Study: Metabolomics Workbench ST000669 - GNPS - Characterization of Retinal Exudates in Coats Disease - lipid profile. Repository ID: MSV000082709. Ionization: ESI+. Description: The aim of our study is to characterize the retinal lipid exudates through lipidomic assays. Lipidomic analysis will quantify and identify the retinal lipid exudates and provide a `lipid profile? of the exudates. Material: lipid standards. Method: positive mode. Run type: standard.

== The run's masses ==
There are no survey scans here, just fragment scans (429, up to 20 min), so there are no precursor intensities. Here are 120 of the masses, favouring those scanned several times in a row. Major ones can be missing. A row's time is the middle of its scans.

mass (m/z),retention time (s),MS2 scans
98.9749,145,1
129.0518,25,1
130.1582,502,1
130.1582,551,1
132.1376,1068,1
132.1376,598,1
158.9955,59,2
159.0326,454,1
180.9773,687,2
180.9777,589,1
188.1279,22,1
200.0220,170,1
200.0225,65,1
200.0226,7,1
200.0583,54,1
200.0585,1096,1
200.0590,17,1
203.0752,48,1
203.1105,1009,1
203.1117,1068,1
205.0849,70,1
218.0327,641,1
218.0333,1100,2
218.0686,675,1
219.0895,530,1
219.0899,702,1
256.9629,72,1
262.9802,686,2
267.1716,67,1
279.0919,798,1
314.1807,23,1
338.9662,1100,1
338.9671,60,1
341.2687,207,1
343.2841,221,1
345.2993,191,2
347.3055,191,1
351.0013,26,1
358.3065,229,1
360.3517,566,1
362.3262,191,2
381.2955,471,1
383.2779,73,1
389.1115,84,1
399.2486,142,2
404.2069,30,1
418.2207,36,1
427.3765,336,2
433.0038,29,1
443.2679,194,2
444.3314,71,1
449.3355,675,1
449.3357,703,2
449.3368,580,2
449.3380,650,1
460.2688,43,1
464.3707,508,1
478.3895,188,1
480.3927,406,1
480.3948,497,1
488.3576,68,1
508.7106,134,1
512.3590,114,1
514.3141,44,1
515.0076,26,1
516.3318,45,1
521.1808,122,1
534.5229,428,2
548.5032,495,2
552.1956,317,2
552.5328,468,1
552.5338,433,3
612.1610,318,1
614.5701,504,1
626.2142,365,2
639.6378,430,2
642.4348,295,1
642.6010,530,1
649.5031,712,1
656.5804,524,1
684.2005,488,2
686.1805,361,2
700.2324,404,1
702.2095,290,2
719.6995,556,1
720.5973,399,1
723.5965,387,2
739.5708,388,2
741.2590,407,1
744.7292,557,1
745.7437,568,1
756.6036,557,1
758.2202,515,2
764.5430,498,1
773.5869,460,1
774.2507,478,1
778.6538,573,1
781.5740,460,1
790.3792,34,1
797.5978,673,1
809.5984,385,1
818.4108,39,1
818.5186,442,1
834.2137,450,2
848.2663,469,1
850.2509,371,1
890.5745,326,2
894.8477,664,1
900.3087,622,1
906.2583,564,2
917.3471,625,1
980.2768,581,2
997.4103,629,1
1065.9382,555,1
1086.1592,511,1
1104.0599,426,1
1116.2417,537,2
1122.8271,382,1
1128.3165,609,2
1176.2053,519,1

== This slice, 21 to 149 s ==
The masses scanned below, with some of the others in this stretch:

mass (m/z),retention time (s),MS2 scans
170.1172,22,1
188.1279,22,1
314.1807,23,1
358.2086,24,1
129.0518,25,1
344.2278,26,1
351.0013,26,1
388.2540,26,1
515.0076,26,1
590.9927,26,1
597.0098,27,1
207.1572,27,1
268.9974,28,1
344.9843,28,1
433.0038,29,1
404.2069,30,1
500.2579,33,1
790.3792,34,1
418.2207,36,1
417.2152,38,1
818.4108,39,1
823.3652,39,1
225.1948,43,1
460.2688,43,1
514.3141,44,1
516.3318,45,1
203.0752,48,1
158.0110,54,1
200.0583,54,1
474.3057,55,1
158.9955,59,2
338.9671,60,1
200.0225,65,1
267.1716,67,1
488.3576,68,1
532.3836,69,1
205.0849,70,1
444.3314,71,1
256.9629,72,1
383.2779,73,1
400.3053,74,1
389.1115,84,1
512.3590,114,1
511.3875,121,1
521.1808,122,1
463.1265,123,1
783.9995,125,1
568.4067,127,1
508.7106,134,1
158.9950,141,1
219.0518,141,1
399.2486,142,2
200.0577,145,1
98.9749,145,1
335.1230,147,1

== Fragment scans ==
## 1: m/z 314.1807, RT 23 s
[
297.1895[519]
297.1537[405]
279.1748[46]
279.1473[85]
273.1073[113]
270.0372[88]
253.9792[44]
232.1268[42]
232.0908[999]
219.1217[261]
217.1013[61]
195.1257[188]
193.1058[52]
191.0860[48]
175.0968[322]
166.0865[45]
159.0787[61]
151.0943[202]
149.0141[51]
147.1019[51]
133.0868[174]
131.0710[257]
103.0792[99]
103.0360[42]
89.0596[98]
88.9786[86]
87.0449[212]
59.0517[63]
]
Neutral losses: NH3 to 297.1537. Small ions: 89.0596 C4H9O2+, 87.0449 C4H7O2+. No confident formula. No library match.

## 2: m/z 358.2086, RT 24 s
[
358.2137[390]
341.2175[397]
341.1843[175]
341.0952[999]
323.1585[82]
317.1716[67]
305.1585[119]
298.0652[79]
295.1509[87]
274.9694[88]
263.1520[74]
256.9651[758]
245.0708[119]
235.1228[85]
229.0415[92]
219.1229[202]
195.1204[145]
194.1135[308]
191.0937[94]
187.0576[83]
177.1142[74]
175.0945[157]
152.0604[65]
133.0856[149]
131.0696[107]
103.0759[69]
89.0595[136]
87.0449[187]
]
Neutral losses: NH3 to 341.1843. Small ions: 89.0595 C4H9O2+, 87.0449 C4H7O2+. No confident formula. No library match.

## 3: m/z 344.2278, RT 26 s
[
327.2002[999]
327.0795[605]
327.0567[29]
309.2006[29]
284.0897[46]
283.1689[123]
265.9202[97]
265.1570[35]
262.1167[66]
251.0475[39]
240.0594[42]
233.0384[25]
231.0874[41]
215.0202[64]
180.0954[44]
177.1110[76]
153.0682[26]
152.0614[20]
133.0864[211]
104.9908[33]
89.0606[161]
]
Neutral losses: NH3 to 327.2002. Best ion formula, uncertain: C14H34NO8+. The call may need more than this one scan.
Candidates for C14H30O8 [M+NH4]+, with the chance of each: heptaethylene glycol, OCCOCCOCCOCCOCCOCCOCCO (42%) | other (58%)

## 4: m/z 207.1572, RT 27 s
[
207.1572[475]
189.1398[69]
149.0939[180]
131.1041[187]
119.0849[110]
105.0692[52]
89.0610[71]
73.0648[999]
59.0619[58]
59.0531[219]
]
Candidate ion formulas, none certain: C10H23O4+ 0.20. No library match.

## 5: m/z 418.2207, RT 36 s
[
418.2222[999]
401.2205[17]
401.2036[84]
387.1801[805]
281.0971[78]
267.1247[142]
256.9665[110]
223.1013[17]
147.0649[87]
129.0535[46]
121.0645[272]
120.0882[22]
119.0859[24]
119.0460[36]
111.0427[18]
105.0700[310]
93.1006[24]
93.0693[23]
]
Neutral losses: CH5N to 387.1801. Best ion formula, uncertain: C23H32NO6+. The call may need more than this one scan.

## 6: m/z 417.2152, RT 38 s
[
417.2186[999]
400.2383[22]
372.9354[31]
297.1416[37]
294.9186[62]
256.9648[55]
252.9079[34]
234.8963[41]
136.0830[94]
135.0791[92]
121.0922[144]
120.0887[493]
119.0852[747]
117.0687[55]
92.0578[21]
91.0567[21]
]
Candidate ion formulas, none certain: C26H29N2O3+ 0.16. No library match.

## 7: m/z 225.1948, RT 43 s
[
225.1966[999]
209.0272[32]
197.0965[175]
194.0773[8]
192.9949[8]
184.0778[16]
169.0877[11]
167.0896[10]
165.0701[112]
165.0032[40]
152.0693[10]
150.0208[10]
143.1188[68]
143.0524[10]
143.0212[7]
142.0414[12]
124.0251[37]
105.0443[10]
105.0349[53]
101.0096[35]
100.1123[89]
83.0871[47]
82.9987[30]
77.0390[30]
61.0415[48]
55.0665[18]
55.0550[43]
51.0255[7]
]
Composition C13H25N2O+; not identified further.

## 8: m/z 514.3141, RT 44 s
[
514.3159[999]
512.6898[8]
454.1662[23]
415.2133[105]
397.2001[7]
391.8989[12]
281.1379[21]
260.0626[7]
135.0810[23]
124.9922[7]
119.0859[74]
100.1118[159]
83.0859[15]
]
Small ions: 119.0859 C9H11+, 100.1118 C6H14N+, 83.0859 C6H11+. Candidate ion formulas, none certain: C30H44NO6+ 0.22. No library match.

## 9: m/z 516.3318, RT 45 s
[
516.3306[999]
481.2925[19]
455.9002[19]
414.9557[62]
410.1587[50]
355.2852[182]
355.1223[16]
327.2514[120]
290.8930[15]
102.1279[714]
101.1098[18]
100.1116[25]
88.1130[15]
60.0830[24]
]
Small ions: 102.1279 C6H16N+. Candidate ion formulas, none certain: C30H46NO6+ 0.42. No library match.

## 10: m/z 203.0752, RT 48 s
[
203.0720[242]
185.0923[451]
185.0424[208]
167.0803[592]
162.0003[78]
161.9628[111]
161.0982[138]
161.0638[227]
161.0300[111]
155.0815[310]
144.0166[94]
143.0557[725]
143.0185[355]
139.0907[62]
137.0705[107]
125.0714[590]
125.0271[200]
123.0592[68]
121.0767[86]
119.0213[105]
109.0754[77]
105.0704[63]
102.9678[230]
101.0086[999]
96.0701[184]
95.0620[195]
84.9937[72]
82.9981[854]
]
Neutral losses: C2H2O to 161.0638. No confident formula. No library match.

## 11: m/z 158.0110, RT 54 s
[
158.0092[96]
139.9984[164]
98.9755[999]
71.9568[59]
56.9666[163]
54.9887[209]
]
Reads as inorganic or metal-containing ion.

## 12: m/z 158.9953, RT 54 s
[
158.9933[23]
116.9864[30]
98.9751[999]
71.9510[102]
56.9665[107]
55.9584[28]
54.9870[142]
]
Reads as inorganic or metal-containing ion.

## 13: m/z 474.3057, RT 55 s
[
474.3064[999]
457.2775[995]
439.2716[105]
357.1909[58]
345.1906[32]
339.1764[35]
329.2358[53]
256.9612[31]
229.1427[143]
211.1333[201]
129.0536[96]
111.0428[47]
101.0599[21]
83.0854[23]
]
Neutral losses: NH3 to 457.2775, H2O + NH3 to 439.2716. Candidate ion formulas, none certain: C24H44NO8+ 0.84. If right, neutral C24H40O8, [M+NH4]+. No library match.

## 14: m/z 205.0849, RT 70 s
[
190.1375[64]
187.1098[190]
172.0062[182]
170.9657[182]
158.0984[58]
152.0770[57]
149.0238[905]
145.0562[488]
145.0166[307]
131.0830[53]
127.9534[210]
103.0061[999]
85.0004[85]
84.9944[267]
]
Neutral losses: C4H8 to 149.0238. Best ion formula, uncertain: C12H13O3+. The call may need more than this one scan. Some main peaks are unassigned, so the spectrum may be mixed.

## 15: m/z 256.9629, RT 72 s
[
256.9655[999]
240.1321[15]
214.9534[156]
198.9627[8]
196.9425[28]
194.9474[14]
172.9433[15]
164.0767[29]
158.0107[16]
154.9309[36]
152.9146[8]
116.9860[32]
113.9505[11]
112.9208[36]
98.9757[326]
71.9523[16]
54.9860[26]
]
Reads as inorganic or metal-containing ion.

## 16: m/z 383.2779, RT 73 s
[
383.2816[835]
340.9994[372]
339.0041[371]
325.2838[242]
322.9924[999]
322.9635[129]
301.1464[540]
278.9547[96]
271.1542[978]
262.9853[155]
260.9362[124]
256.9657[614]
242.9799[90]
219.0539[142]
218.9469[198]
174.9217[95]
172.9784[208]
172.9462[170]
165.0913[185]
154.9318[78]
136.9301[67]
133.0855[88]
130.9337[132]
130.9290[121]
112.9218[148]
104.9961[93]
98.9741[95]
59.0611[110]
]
Composition C22H39O5+; not identified further. This ion alone may not settle the call.

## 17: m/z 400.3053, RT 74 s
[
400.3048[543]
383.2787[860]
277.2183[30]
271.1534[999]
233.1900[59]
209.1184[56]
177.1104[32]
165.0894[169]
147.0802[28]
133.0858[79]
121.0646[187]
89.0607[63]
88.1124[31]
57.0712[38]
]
Neutral losses: NH3 to 383.2787. [M+NH4]+ of C22H38O5; best candidate, uncertain: Triton X-45(n=4), CC(C)(C)CC(C)(C)c1ccc(OCCOCCOCCOCCO)cc1.
Candidates for C22H38O5 [M+NH4]+, with the chance of each: Triton X-45(n=4), CC(C)(C)CC(C)(C)c1ccc(OCCOCCOCCOCCO)cc1 (69%) | CCCCCC(C)(C)c1ccc(OCCOCCOCCOCCO)cc1 (3%) | other (28%)

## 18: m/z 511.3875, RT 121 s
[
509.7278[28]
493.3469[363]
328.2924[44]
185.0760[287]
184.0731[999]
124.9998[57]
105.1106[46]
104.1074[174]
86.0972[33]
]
C25H56N2O6P+; most likely C25H52NO6P as [M+NH4]+. No structure assigned. Likely class: Glycerophospholipids.

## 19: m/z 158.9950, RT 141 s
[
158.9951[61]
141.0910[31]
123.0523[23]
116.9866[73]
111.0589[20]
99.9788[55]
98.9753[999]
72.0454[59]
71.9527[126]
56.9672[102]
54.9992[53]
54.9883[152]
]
Reads as inorganic or metal-containing ion.

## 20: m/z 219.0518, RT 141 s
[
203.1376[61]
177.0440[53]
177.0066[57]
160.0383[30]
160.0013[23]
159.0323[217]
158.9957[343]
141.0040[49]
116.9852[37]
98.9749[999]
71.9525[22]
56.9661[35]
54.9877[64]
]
Reads as metal adduct ion.

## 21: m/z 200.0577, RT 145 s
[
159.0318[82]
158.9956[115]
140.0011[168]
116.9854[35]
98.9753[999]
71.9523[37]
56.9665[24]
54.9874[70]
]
Probably not a sample metabolite as such: calcium adduct ion, CaC7H14NO3+.

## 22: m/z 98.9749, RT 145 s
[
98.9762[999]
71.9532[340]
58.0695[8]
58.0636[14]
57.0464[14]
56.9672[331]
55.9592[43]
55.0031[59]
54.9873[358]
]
Reads as inorganic or metal-containing ion.

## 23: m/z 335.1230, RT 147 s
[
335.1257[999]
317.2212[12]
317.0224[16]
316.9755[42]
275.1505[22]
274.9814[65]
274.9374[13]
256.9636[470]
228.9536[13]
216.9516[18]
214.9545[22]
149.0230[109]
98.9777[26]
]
Best ion formula, uncertain: C19H20NaO4+.

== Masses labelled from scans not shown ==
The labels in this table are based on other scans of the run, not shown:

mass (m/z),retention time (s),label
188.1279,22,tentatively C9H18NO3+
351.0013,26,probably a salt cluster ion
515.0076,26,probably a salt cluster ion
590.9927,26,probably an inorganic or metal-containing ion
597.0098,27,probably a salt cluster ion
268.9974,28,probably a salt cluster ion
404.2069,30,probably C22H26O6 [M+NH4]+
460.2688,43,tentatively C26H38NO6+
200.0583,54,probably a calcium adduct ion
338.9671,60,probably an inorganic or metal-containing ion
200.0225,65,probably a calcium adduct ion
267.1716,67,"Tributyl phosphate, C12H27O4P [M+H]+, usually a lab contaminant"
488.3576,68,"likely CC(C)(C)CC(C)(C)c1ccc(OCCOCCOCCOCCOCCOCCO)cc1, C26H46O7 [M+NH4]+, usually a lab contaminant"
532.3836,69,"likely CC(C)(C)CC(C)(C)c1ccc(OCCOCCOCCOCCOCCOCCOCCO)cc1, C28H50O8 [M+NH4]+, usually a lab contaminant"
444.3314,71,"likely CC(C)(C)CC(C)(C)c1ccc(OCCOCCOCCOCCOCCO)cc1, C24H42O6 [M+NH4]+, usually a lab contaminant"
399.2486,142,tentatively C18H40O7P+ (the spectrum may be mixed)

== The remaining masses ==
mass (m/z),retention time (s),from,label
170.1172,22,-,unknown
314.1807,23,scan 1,unknown
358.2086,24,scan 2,unknown
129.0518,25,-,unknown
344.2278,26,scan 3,tentatively C14H34NO8+
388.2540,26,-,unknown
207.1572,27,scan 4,unknown
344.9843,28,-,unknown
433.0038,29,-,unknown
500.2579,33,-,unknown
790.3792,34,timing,probably [2M+NH4]+ of the molecule that gives 404.2069 (C22H26O6)
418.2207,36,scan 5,tentatively C23H32NO6+
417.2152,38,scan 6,unknown
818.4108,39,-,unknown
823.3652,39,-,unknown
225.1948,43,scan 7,probably C13H25N2O+
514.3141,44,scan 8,unknown
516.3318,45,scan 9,unknown
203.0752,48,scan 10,unknown
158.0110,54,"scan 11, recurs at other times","probably an inorganic or metal-containing ion (perhaps background, or a peak's tail)"
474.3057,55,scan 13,unknown
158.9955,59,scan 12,probably an inorganic or metal-containing ion
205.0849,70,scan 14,tentatively C12H13O3+ (the spectrum may be mixed)
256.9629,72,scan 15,probably an inorganic or metal-containing ion
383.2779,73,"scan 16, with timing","probably [M+H]+ of the molecule that gives 400.3053 (tentatively Triton X-45(n=4)), usually a lab contaminant"
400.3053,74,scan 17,"tentatively Triton X-45(n=4), C22H38O5 [M+NH4]+, usually a lab contaminant"
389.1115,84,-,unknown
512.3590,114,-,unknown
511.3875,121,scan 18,probably C25H52NO6P [M+NH4]+
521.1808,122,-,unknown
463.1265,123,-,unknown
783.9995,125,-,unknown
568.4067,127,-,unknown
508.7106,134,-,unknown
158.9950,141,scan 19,probably an inorganic or metal-containing ion
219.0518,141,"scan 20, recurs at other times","probably a metal adduct ion (perhaps background, or a peak's tail)"
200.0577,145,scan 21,probably a calcium adduct ion
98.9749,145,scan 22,probably an inorganic or metal-containing ion
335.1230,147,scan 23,tentatively C19H20NaO4+

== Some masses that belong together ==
- At 30 s, 2 masses probably come from one molecule, C22H26O6: 404.2069 [M+NH4]+ and 790.3792 [2M+NH4]+.
- At 74 s, 2 masses probably come from one molecule, tentatively Triton X-45(n=4) (C22H38O5), usually a lab contaminant: 400.3053 [M+NH4]+ and 383.2779 [M+H]+.